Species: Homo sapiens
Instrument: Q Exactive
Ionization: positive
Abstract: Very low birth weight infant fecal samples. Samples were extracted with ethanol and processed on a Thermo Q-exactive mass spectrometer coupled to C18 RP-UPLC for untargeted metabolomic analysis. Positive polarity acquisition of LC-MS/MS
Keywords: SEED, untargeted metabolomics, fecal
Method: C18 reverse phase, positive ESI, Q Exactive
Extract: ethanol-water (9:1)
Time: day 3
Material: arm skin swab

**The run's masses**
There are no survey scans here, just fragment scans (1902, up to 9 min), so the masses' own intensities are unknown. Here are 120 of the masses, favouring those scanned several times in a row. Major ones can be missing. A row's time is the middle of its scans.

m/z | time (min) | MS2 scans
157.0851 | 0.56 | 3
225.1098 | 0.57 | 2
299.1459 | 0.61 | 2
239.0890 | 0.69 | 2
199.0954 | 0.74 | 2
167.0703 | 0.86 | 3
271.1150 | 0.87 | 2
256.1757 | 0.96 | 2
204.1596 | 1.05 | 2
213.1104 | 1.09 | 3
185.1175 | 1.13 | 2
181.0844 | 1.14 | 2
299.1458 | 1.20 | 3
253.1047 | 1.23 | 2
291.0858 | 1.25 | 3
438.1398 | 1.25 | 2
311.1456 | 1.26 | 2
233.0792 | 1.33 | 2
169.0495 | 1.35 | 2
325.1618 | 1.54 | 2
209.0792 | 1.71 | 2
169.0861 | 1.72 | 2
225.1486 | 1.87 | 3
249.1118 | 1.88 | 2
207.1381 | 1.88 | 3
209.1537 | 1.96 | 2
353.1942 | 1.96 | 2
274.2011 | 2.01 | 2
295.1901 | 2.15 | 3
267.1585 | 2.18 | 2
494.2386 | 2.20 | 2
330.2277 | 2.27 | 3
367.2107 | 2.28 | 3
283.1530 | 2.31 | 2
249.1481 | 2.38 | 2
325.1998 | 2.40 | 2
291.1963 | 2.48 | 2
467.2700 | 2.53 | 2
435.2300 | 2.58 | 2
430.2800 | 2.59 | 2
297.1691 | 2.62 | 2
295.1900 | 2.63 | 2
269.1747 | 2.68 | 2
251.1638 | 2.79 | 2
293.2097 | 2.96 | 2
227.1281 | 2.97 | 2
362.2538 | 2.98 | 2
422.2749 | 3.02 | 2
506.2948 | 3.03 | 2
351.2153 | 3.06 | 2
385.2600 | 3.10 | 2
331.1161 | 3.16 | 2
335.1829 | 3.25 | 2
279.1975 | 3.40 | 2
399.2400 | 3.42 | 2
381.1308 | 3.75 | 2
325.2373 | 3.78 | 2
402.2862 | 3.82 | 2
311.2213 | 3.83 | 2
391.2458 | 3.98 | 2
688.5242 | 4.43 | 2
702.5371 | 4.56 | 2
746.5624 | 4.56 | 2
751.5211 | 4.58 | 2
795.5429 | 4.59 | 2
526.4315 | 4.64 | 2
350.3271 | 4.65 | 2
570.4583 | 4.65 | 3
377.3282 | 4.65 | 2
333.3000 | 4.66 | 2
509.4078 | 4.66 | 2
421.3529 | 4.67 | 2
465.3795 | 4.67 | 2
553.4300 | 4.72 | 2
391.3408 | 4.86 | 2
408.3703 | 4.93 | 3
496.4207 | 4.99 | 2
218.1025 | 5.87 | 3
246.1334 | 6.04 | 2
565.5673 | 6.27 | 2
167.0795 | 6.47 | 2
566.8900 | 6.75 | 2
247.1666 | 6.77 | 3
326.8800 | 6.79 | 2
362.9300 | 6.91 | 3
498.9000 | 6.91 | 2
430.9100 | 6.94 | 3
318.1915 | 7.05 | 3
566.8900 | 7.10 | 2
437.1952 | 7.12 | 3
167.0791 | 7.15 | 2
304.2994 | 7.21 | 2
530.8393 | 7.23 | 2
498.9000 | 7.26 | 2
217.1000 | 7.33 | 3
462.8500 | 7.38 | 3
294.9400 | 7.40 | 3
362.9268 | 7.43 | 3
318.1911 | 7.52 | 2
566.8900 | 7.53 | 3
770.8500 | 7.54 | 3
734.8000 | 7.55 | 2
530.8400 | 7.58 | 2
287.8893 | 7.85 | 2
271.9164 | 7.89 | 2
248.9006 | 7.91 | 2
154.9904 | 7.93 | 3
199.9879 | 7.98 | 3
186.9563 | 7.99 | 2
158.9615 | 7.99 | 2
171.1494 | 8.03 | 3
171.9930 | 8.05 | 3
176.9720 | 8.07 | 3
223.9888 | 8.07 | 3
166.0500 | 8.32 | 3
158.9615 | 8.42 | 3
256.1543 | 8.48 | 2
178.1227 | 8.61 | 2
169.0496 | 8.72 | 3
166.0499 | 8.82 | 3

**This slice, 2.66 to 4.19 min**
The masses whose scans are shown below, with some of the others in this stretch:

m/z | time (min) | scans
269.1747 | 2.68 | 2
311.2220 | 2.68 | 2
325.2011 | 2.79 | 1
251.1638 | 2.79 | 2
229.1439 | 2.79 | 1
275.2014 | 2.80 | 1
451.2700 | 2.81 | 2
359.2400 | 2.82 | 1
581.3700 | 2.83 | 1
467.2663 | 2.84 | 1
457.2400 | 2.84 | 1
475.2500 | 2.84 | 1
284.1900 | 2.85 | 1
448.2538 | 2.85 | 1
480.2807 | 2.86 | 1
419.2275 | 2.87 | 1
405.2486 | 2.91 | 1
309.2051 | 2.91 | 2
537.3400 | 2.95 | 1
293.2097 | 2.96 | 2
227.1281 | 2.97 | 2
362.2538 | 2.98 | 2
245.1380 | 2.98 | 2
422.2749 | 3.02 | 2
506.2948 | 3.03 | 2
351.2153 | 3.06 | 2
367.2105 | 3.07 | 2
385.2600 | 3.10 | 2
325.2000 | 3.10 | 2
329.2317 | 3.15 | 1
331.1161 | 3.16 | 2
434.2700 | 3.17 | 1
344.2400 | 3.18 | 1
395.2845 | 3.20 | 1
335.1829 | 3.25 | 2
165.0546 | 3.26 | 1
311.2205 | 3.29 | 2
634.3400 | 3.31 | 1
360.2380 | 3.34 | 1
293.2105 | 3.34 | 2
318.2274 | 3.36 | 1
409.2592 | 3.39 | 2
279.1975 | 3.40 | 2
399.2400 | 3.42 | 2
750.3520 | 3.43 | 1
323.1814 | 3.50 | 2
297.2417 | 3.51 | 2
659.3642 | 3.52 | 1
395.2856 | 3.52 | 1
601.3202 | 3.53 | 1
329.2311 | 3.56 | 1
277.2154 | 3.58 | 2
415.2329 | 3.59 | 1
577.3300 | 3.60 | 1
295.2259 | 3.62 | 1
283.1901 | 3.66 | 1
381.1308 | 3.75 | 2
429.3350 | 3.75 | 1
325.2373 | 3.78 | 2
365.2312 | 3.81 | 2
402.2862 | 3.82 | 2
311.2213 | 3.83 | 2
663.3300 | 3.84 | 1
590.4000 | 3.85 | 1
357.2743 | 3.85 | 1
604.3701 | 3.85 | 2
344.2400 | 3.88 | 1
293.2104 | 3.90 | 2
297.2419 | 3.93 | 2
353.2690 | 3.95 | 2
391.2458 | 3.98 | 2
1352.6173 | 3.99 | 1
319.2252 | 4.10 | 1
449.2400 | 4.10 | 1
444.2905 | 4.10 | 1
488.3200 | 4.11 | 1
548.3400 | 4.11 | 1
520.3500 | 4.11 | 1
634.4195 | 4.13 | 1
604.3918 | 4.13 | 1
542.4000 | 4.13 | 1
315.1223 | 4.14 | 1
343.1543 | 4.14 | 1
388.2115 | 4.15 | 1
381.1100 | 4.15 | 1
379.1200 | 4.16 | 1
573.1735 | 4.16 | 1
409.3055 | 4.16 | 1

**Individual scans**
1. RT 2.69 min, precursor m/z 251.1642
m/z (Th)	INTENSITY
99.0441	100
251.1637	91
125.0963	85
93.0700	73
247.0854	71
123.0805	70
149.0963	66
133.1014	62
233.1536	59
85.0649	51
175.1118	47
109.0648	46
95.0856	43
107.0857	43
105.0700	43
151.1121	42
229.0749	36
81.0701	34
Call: Composition C15H23O3+; not identified further. Confidence 1.00.
Assigned peaks:
- 251.1637 precursor
- 233.1536 C15H21O2+ (H2O lost)
- 175.1118 C12H15O+ (C3H8O2 lost)
- 151.1121 C10H15O+
- 149.0963 C10H13O+
- 133.1014 C10H13+
- 109.0648 C7H9O+
- 107.0857 C8H11+
- 105.0700 C8H9+
- 99.0441 C5H7O2+
- 95.0856 C7H11+
- 93.0700 C7H9+
- 85.0649 C5H9O+
- 81.0701 C6H9+

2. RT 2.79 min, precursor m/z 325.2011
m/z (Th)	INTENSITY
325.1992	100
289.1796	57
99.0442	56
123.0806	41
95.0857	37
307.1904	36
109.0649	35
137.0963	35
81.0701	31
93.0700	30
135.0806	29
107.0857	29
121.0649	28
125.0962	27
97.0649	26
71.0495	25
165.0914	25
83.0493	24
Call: Composition C18H29O5+; not identified further. Confidence 1.00.
Assigned peaks:
- 325.1992 precursor
- 307.1904 C18H27O4+ (H2O lost)
- 289.1796 C18H25O3+ (2 H2O lost)
- 165.0914 C10H13O2+
- 137.0963 C9H13O+
- 135.0806 C9H11O+
- 121.0649 C8H9O+
- 109.0649 C7H9O+
- 107.0857 C8H11+
- 99.0442 C5H7O2+
- 97.0649 C6H9O+
- 95.0857 C7H11+
- 93.0700 C7H9+
- 83.0493 C5H7O+
- 81.0701 C6H9+
- 71.0495 C4H7O+

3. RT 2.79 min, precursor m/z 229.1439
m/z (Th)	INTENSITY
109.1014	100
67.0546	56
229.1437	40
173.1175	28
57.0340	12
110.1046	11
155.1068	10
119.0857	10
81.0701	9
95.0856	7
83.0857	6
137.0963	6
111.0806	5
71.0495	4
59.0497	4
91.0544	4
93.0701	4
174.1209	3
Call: Composition C12H21O4+; not identified further. Confidence 1.00.
Assigned peaks:
- 229.1437 precursor
- 173.1175 C9H17O3+ (C3H4O lost)
- 155.1068 C9H15O2+ (C3H6O2 lost)
- 137.0963 C9H13O+ (C3H8O3 lost)
- 119.0857 C9H11+
- 111.0806 C7H11O+
- 109.1014 C8H13+
- 95.0856 C7H11+
- 83.0857 C6H11+
- 81.0701 C6H9+
- 71.0495 C4H7O+
- 67.0546 C5H7+
- 57.0340 C3H5O+

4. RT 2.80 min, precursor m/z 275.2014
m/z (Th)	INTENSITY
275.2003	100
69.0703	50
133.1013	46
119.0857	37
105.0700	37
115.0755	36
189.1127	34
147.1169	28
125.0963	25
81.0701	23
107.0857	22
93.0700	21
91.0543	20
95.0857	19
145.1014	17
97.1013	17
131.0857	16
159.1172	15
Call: Composition C18H27O2+; not identified further. Confidence 0.99. Class: Fatty Acyls.
Assigned peaks:
- 275.2003 precursor
- 159.1172 C12H15+
- 147.1169 C11H15+
- 145.1014 C11H13+
- 133.1013 C10H13+
- 131.0857 C10H11+
- 119.0857 C9H11+
- 115.0755 C6H11O2+
- 107.0857 C8H11+
- 105.0700 C8H9+
- 97.1013 C7H13+
- 95.0857 C7H11+
- 93.0700 C7H9+
- 91.0543 C7H7+
- 81.0701 C6H9+
- 69.0703 C5H9+

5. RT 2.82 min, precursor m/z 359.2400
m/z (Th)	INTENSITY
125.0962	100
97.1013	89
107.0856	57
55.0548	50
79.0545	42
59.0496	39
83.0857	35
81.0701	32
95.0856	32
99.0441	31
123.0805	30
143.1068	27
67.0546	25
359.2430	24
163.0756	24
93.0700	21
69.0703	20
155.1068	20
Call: Ion formula probably C19H35O6+. Confidence 0.74.
Assigned peaks:
- 359.2430 precursor
- 163.0756 C10H11O2+
- 155.1068 C9H15O2+
- 143.1068 C8H15O2+
- 107.0856 C8H11+
- 99.0441 C5H7O2+
- 97.1013 C7H13+
- 95.0856 C7H11+
- 93.0700 C7H9+
- 83.0857 C6H11+
- 81.0701 C6H9+
- 79.0545 C6H7+
- 69.0703 C5H9+
- 67.0546 C5H7+
- 59.0496 C3H7O+
- 55.0548 C4H7+

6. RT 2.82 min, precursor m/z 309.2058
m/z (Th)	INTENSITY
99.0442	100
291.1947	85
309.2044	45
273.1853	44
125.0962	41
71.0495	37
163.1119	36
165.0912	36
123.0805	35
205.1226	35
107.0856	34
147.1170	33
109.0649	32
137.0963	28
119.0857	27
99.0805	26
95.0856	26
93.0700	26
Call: Composition C18H29O4+; not identified further. Confidence 1.00.
Assigned peaks:
- 309.2044 precursor
- 291.1947 C18H27O3+ (H2O lost)
- 273.1853 C18H25O2+ (2 H2O lost)
- 205.1226 C13H17O2+
- 165.0912 C10H13O2+
- 163.1119 C11H15O+
- 147.1170 C11H15+
- 137.0963 C9H13O+
- 119.0857 C9H11+
- 109.0649 C7H9O+
- 107.0856 C8H11+
- 99.0805 C6H11O+
- 99.0442 C5H7O2+
- 95.0856 C7H11+
- 93.0700 C7H9+
- 71.0495 C4H7O+

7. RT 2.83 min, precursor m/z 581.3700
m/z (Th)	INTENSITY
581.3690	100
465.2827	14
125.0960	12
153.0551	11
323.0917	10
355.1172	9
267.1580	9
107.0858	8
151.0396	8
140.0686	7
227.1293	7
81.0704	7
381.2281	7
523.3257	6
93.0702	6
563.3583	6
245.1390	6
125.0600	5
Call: Losses from the precursor: H2O to 563.3583. Fragments with one fitting formula: 153.0551 C8H9O3+, 125.0600 C7H9O2+, 107.0858 C8H11+, 93.0702 C7H9+, 81.0704 C6H9+. Formula: undetermined. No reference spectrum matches.

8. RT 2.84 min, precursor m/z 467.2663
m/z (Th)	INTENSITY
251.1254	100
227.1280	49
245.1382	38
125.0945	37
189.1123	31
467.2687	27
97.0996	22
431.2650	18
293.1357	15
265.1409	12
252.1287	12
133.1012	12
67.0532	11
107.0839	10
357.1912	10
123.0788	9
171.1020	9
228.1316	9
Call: Fragments with one fitting formula: 171.1020 C9H15O3+, 133.1012 C10H13+. Formula: undetermined. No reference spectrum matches.

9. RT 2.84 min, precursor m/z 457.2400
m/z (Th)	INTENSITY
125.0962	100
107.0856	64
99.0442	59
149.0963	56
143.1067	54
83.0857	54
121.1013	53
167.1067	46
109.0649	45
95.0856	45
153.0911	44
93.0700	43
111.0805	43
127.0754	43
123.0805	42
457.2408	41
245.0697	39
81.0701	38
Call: Fragments with one fitting formula: 149.0963 C10H13O+, 107.0856 C8H11+, 95.0856 C7H11+, 93.0700 C7H9+, 83.0857 C6H11+, 81.0701 C6H9+. Tentative formulas, best first: C18H37N2O11+ 0.21. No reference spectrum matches.

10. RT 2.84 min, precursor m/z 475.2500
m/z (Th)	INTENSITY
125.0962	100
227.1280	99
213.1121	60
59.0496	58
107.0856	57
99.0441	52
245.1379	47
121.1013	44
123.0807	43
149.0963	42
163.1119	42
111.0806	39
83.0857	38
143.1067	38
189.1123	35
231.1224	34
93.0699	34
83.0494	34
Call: Fragments with one fitting formula: 149.0963 C10H13O+, 107.0856 C8H11+, 93.0699 C7H9+, 83.0857 C6H11+, 83.0494 C5H7O+, 59.0496 C3H7O+. Tentative formulas, best first: C30H35O5+ 0.14. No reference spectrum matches.

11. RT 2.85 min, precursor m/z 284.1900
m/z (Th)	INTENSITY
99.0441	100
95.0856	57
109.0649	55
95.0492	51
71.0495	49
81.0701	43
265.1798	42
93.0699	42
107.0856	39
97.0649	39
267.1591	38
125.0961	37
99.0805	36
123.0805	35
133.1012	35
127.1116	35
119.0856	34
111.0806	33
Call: Fragments with one fitting formula: 133.1012 C10H13+, 119.0856 C9H11+, 107.0856 C8H11+, 95.0856 C7H11+, 93.0699 C7H9+, 81.0701 C6H9+, 71.0495 C4H7O+. Formula: undetermined. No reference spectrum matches.

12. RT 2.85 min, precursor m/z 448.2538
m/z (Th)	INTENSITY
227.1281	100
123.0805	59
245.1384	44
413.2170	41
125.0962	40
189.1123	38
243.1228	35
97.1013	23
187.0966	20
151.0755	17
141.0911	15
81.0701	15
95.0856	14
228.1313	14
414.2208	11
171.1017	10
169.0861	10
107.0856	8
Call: Ion formula probably C21H38NO9+.
Assigned peaks:
- 413.2170 C21H33O8+ (H2O + NH3 lost)
- 245.1384 C12H21O5+
- 243.1228 C12H19O5+
- 227.1281 C12H19O4+
- 189.1123 C9H17O4+
- 187.0966 C9H15O4+
- 171.1017 C9H15O3+
- 169.0861 C9H13O3+
- 151.0755 C9H11O2+
- 141.0911 C8H13O2+
- 107.0856 C8H11+
- 97.1013 C7H13+
- 95.0856 C7H11+
- 81.0701 C6H9+

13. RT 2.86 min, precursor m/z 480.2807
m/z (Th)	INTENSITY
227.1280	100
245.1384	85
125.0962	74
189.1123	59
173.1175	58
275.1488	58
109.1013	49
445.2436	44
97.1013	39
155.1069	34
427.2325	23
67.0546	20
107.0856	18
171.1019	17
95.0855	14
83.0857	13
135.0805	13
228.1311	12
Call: Ion formula probably C22H42NO10+.
Assigned peaks:
- 445.2436 C22H37O9+ (H2O + NH3 lost)
- 427.2325 C22H35O8+ (2 H2O + NH3 lost)
- 275.1488 C13H23O6+
- 245.1384 C12H21O5+
- 227.1280 C12H19O4+
- 189.1123 C9H17O4+
- 173.1175 C9H17O3+
- 171.1019 C9H15O3+
- 155.1069 C9H15O2+
- 135.0805 C9H11O+
- 109.1013 C8H13+
- 107.0856 C8H11+
- 97.1013 C7H13+
- 95.0855 C7H11+
- 83.0857 C6H11+
- 67.0546 C5H7+

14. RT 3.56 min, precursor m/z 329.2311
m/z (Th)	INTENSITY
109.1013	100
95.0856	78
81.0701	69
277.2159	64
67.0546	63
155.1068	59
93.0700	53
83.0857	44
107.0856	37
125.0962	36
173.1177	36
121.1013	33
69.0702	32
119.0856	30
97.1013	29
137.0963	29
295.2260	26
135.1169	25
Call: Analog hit: FA 18:3;O | [M+H]+ | delta +34.0055 | +H2O2. Ion C18H33O5+, neutral C18H32O5. Treat the relationship as a lead only.
Assigned peaks:
- 155.1068 C9H15O2+
- 137.0963 C9H13O+
- 135.1169 C10H15+
- 119.0856 C9H11+
- 109.1013 C8H13+
- 107.0856 C8H11+
- 97.1013 C7H13+
- 95.0856 C7H11+
- 93.0700 C7H9+
- 83.0857 C6H11+
- 81.0701 C6H9+
- 69.0702 C5H9+
- 67.0546 C5H7+

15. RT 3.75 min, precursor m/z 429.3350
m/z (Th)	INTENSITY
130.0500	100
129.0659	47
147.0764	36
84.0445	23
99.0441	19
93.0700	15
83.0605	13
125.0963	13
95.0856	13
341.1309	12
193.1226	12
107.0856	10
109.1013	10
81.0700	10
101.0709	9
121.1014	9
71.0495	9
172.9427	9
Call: C23H45N2O5+; most likely C23H44N2O5 as [M+H]+. No structure assigned. Confidence 0.93. Class: Carboxylic acids and derivatives.
Assigned peaks:
- 193.1226 C12H17O2+
- 147.0764 C5H11N2O3+
- 130.0500 C5H8NO3+
- 129.0659 C5H9N2O2+
- 109.1013 C8H13+
- 107.0856 C8H11+
- 101.0709 C4H9N2O+
- 99.0441 C5H7O2+
- 95.0856 C7H11+
- 93.0700 C7H9+
- 84.0445 C4H6NO+
- 83.0605 C4H7N2+
- 81.0700 C6H9+
- 71.0495 C4H7O+

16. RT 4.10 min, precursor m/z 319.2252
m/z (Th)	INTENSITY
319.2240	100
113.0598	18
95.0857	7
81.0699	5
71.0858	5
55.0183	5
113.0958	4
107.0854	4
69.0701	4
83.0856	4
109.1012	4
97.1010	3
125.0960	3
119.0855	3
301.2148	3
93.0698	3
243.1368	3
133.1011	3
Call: Losses from the precursor: H2O to 301.2148. Tentative formulas, best first: C20H31O3+ 0.83. If C20H31O3+: assigned ions: 301.2148 C20H29O2+, 133.1011 C10H13+, 119.0855 C9H11+, 113.0958 C7H13O+, 113.0598 C6H9O2+, 109.1012 C8H13+, 107.0854 C8H11+, 97.1010 C7H13+, 95.0857 C7H11+, 93.0698 C7H9+, 83.0856 C6H11+, 81.0699 C6H9+, 71.0858 C5H11+, 69.0701 C5H9+, 55.0183 C3H3O+. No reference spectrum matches. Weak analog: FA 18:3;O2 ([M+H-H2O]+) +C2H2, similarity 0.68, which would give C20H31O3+.

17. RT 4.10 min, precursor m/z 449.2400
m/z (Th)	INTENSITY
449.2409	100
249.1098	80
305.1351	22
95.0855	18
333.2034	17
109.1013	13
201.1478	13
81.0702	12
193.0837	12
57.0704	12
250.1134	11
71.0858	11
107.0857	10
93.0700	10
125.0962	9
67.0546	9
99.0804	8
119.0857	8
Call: Ion formula probably C22H33N4O6+. The call may need more than this one scan. Confidence 0.55.
Assigned peaks:
- 449.2409 precursor
- 333.2034 C15H29N2O6+
- 249.1098 C12H15N3O3+•
- 201.1478 C11H21O3+
- 193.0837 C9H11N3O2+•
- 119.0857 C9H11+
- 109.1013 C8H13+
- 107.0857 C8H11+
- 99.0804 C6H11O+
- 95.0855 C7H11+
- 93.0700 C7H9+
- 81.0702 C6H9+
- 71.0858 C5H11+
- 67.0546 C5H7+
- 57.0704 C4H9+

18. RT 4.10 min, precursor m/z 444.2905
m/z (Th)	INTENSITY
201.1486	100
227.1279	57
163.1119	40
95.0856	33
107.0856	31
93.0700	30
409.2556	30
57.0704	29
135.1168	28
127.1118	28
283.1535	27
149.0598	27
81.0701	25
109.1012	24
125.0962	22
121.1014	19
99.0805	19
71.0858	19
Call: Losses from the precursor: H2O + NH3 to 409.2556. Fragments with one fitting formula: 135.1168 C10H15+, 109.1012 C8H13+, 107.0856 C8H11+, 95.0856 C7H11+, 93.0700 C7H9+, 81.0701 C6H9+, 71.0858 C5H11+, 57.0704 C4H9+. Formula: undetermined. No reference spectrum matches.

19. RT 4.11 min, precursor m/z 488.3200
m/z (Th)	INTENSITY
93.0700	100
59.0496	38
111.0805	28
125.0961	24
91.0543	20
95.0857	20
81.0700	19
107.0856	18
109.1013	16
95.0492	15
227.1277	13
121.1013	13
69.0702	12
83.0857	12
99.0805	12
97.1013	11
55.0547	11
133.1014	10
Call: Fragments with one fitting formula: 133.1014 C10H13+, 109.1013 C8H13+, 107.0856 C8H11+, 97.1013 C7H13+, 95.0857 C7H11+, 93.0700 C7H9+, 91.0543 C7H7+, 83.0857 C6H11+, 81.0700 C6H9+, 69.0702 C5H9+, 59.0496 C3H7O+, 55.0547 C4H7+. Often a marker: 91.0543 (benzyl or tropylium); isomers are possible. Tentative formulas, best first: C25H46NO8+ 0.33. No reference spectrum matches.

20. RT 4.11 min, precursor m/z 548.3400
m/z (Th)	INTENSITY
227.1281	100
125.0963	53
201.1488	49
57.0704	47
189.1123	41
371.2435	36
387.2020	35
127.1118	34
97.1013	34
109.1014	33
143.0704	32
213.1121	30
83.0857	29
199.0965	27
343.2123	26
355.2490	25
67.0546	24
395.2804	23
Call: Ion formula probably C27H50NO10+.
Assigned peaks:
- 395.2804 C23H39O5+
- 387.2020 C19H31O8+
- 371.2435 C20H35O6+
- 355.2490 C20H35O5+
- 343.2123 C18H31O6+
- 227.1281 C12H19O4+
- 213.1121 C11H17O4+
- 201.1488 C11H21O3+
- 199.0965 C10H15O4+
- 189.1123 C9H17O4+
- 143.0704 C7H11O3+
- 127.1118 C8H15O+
- 109.1014 C8H13+
- 97.1013 C7H13+
- 83.0857 C6H11+
- 67.0546 C5H7+
- 57.0704 C4H9+

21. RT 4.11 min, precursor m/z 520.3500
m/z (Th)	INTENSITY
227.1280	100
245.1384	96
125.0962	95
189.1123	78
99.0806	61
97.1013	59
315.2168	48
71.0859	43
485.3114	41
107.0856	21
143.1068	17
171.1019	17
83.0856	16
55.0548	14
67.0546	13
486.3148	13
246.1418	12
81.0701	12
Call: C26H50NO9+; most likely C26H46O9 as [M+NH4]+. No structure assigned. Confidence 0.78.
Assigned peaks:
- 485.3114 C26H45O8+ (H2O + NH3 lost)
- 315.2168 C17H31O5+
- 245.1384 C12H21O5+
- 227.1280 C12H19O4+
- 189.1123 C9H17O4+
- 171.1019 C9H15O3+
- 143.1068 C8H15O2+
- 107.0856 C8H11+
- 99.0806 C6H11O+
- 97.1013 C7H13+
- 83.0856 C6H11+
- 81.0701 C6H9+
- 71.0859 C5H11+
- 67.0546 C5H7+
- 55.0548 C4H7+

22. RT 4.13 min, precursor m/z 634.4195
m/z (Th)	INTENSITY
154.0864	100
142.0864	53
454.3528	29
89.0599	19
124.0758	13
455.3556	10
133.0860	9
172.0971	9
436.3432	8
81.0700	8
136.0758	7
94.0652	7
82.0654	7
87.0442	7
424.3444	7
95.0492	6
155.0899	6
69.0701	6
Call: Fragments with one fitting formula: 94.0652 C6H8N+, 89.0599 C4H9O2+, 87.0442 C4H7O2+, 82.0654 C5H8N+, 81.0700 C6H9+, 69.0701 C5H9+. Often a marker: 89.0599 (polyethylene glycol unit); isomers are possible. Formula: undetermined. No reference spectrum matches.

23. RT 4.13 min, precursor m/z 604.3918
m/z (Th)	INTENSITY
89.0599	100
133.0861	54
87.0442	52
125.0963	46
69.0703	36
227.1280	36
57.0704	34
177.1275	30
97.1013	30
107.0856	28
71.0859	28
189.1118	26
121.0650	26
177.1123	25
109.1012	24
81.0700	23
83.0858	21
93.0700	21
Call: Fragments with one fitting formula: 133.0861 C6H13O3+, 109.1012 C8H13+, 107.0856 C8H11+, 97.1013 C7H13+, 93.0700 C7H9+, 89.0599 C4H9O2+, 87.0442 C4H7O2+, 83.0858 C6H11+, 81.0700 C6H9+, 71.0859 C5H11+, 69.0703 C5H9+, 57.0704 C4H9+. Often a marker: 133.0861 (polyethylene glycol unit), 89.0599 (polyethylene glycol unit); isomers are possible. Formula: undetermined. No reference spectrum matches.

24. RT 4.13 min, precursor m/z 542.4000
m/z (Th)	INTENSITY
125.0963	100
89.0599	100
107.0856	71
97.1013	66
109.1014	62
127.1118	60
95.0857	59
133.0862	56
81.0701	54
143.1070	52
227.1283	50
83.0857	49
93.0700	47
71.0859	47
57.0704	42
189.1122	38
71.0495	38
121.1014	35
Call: Fragments with one fitting formula: 143.1070 C8H15O2+, 133.0862 C6H13O3+, 109.1014 C8H13+, 107.0856 C8H11+, 97.1013 C7H13+, 95.0857 C7H11+, 93.0700 C7H9+, 89.0599 C4H9O2+, 83.0857 C6H11+, 81.0701 C6H9+, 71.0859 C5H11+, 71.0495 C4H7O+, 57.0704 C4H9+. Often a marker: 133.0862 (polyethylene glycol unit), 89.0599 (polyethylene glycol unit); isomers are possible. Formula: undetermined. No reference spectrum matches.

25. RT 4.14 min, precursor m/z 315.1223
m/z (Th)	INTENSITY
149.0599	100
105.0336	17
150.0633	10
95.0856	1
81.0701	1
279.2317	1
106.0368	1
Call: Likely Diethylene glycol dibenzoate, O=C(OCCOCCOC(=O)c1ccccc1)c1ccccc1 (C18H18O5, [M+H]+). Confidence 0.84.
Assigned peaks:
- 149.0599 C9H9O2+ (piece *CCOC(=O)c1ccccc1)
- 105.0336 C7H5O+ benzoyl
Chance of each structure for C18H18O5 [M+H]+:
- 0.84 Diethylene glycol dibenzoate, O=C(OCCOCCOC(=O)c1ccccc1)c1ccccc1
- 0.16 something else

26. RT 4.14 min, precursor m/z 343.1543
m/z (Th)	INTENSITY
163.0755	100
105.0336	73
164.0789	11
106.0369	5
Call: Tentatively Di(propylene glycol) dibenzoate, CC(COCC(C)OC(=O)c1ccccc1)OC(=O)c1ccccc1 (C20H22O5, [M+H]+). Confidence 0.61. Class: Benzene and substituted derivatives.
Assigned peaks:
- 163.0755 C10H11O2+
- 105.0336 C7H5O+
Chance of each structure for C20H22O5 [M+H]+:
- 0.61 Di(propylene glycol) dibenzoate, CC(COCC(C)OC(=O)c1ccccc1)OC(=O)c1ccccc1
- 0.11 2-(2-benzoyloxypropoxy)propyl benzoate, CC(COC(=O)c1ccccc1)OCC(C)OC(=O)c1ccccc1
- 0.10 3-(3-benzoyloxypropoxy)propyl benzoate, O=C(OCCCOCCCOC(=O)c1ccccc1)c1ccccc1
- 0.09 2-(1-benzoyloxypropan-2-yloxy)propyl benzoate, CC(COC(=O)c1ccccc1)OC(C)COC(=O)c1ccccc1
- 0.09 something else

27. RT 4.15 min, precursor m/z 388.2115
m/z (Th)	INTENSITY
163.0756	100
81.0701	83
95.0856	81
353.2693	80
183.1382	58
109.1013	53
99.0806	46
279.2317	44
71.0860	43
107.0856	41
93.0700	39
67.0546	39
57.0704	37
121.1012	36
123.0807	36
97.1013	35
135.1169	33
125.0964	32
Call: Composition C22H30NO5+; not identified further. This scan alone may not settle the call. Confidence 0.96.
Assigned peaks:
- 183.1382 C11H19O2+
- 163.0756 C10H11O2+
- 135.1169 C10H15+
- 109.1013 C8H13+
- 107.0856 C8H11+
- 99.0806 C6H11O+
- 97.1013 C7H13+
- 95.0856 C7H11+
- 93.0700 C7H9+
- 81.0701 C6H9+
- 71.0860 C5H11+
- 67.0546 C5H7+
- 57.0704 C4H9+

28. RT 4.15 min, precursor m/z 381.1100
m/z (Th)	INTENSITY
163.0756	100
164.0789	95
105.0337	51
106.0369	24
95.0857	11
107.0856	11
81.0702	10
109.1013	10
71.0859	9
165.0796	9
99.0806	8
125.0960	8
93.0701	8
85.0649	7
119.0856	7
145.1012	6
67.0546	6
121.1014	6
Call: Ion formula probably C20H22KO5+. Confidence 0.61.
Assigned peaks:
- 163.0756 C10H11O2+
- 145.1012 C11H13+
- 119.0856 C9H11+
- 109.1013 C8H13+
- 107.0856 C8H11+
- 105.0337 C7H5O+
- 99.0806 C6H11O+
- 95.0857 C7H11+
- 93.0701 C7H9+
- 85.0649 C5H9O+
- 81.0702 C6H9+
- 71.0859 C5H11+
- 67.0546 C5H7+

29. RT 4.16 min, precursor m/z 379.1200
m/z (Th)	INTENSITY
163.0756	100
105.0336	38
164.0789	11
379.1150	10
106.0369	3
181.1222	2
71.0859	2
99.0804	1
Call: Tentative formulas, best first: C18H20N4NaO2S+ 0.08. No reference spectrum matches.

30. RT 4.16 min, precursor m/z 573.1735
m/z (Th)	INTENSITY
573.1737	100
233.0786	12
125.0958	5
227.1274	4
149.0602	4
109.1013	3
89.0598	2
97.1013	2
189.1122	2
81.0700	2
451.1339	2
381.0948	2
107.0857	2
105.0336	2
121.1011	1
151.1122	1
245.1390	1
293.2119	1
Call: C30H30NaO10+; most likely C30H30O10 as [M+Na]+. No structure assigned. This scan alone may not settle the call. Confidence 0.75.
Assigned peaks:
- 573.1737 precursor
- 381.0948 C19H18NaO7+
- 245.1390 C12H21O5+
- 233.0786 C11H14NaO4+
- 227.1274 C12H19O4+
- 189.1122 C9H17O4+
- 151.1122 C10H15O+
- 149.0602 C9H9O2+
- 109.1013 C8H13+
- 107.0857 C8H11+
- 105.0336 C7H5O+
- 97.1013 C7H13+
- 89.0598 C4H9O2+
- 81.0700 C6H9+
Chance of each structure for C30H30O10 [M+Na]+:
- 0.16 O=C(OCCOCCOC(=O)c1ccccc1C(=O)OCCOCCOC(=O)c1ccccc1)c1ccccc1 (in silico)
- 0.84 something else

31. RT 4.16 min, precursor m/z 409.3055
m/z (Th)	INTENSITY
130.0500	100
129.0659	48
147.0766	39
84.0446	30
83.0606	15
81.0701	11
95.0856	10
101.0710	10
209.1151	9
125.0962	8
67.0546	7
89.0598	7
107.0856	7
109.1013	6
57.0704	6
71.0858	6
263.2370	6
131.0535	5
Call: C23H41N2O4+; most likely C23H40N2O4 as [M+H]+. No structure assigned. Confidence 0.91.
Assigned peaks:
- 263.2370 C18H31O+
- 147.0766 C5H11N2O3+
- 130.0500 C5H8NO3+
- 129.0659 C5H9N2O2+
- 109.1013 C8H13+
- 107.0856 C8H11+
- 101.0710 C4H9N2O+
- 95.0856 C7H11+
- 84.0446 C4H6NO+
- 83.0606 C4H7N2+
- 81.0701 C6H9+
- 71.0858 C5H11+
- 67.0546 C5H7+
- 57.0704 C4H9+

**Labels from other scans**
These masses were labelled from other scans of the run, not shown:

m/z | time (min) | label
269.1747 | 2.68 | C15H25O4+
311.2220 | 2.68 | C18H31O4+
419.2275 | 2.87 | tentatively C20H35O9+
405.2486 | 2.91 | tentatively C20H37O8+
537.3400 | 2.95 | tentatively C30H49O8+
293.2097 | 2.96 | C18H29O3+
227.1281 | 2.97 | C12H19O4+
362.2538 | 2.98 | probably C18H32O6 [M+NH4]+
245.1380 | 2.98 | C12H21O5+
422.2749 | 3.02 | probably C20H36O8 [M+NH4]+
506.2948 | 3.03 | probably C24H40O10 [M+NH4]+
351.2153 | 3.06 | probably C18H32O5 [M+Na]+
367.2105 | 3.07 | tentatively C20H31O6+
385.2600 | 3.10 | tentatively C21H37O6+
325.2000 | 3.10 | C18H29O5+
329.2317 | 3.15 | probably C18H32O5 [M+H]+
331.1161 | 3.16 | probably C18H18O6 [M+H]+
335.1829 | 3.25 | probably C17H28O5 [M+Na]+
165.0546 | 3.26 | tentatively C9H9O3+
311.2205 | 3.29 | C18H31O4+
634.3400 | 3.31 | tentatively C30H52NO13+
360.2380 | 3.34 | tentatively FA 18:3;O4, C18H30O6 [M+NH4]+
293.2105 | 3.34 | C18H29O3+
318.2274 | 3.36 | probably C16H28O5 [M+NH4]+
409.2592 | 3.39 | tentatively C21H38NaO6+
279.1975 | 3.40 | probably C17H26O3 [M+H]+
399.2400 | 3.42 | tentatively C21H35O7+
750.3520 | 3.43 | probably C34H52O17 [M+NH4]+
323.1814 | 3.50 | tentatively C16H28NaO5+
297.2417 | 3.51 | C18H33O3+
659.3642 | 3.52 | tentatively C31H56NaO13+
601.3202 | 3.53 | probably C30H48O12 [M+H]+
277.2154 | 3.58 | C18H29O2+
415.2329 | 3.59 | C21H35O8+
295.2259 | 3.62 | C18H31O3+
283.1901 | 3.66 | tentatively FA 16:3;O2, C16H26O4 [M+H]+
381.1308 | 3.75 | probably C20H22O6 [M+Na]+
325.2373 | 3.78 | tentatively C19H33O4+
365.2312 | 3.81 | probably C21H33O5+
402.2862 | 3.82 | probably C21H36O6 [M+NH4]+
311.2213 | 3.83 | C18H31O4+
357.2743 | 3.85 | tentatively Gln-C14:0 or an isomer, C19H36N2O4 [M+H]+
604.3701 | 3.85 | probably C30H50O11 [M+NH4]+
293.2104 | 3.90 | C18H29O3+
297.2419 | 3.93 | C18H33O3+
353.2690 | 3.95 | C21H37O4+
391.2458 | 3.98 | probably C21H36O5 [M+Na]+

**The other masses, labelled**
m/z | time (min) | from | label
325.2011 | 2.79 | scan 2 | C18H29O5+
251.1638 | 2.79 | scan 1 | C15H23O3+
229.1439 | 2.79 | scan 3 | C12H21O4+
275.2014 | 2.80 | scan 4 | C18H27O2+
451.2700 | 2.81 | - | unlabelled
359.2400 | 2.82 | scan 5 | tentatively C19H35O6+
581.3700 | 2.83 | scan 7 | unlabelled
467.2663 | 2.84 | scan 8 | unlabelled
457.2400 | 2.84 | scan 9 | unlabelled
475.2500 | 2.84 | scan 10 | unlabelled
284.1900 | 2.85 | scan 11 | unlabelled
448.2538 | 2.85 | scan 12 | tentatively C21H38NO9+
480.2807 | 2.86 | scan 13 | tentatively C22H42NO10+
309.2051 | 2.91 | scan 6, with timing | probably [M+H-2H2O]+ of the molecule that gives 362.2538 (C18H32O6)
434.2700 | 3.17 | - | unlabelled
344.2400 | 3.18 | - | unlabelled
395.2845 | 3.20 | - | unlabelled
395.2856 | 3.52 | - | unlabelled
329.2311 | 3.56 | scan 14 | probably C18H32O5 [M+H]+
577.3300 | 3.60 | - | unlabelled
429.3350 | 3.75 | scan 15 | probably C23H44N2O5 [M+H]+
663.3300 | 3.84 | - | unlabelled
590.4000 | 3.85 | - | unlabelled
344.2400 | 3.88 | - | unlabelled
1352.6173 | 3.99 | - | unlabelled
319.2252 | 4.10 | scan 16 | unlabelled
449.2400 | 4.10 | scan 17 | tentatively C22H33N4O6+
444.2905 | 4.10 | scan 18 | unlabelled
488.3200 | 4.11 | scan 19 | unlabelled
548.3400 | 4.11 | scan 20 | tentatively C27H50NO10+
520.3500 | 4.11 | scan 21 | probably C26H46O9 [M+NH4]+
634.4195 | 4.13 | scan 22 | unlabelled
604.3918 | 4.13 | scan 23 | unlabelled
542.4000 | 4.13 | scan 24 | unlabelled
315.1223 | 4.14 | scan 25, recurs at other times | likely Diethylene glycol dibenzoate, C18H18O5 [M+H]+, usually a lab contaminant (perhaps background, or a peak's tail)
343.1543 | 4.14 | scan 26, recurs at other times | tentatively Di(propylene glycol) dibenzoate, C20H22O5 [M+H]+, usually a lab contaminant (perhaps background, or a peak's tail)
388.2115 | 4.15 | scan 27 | probably C22H30NO5+
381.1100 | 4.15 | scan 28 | tentatively C20H22KO5+
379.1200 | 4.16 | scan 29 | unlabelled
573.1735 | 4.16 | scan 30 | probably C30H30O10 [M+Na]+
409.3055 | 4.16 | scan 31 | probably C23H40N2O4 [M+H]+

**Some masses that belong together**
- At 2.98 min, 2 masses probably come from one molecule, C18H32O6: 362.2538 [M+NH4]+ and 309.2051 [M+H-2H2O]+.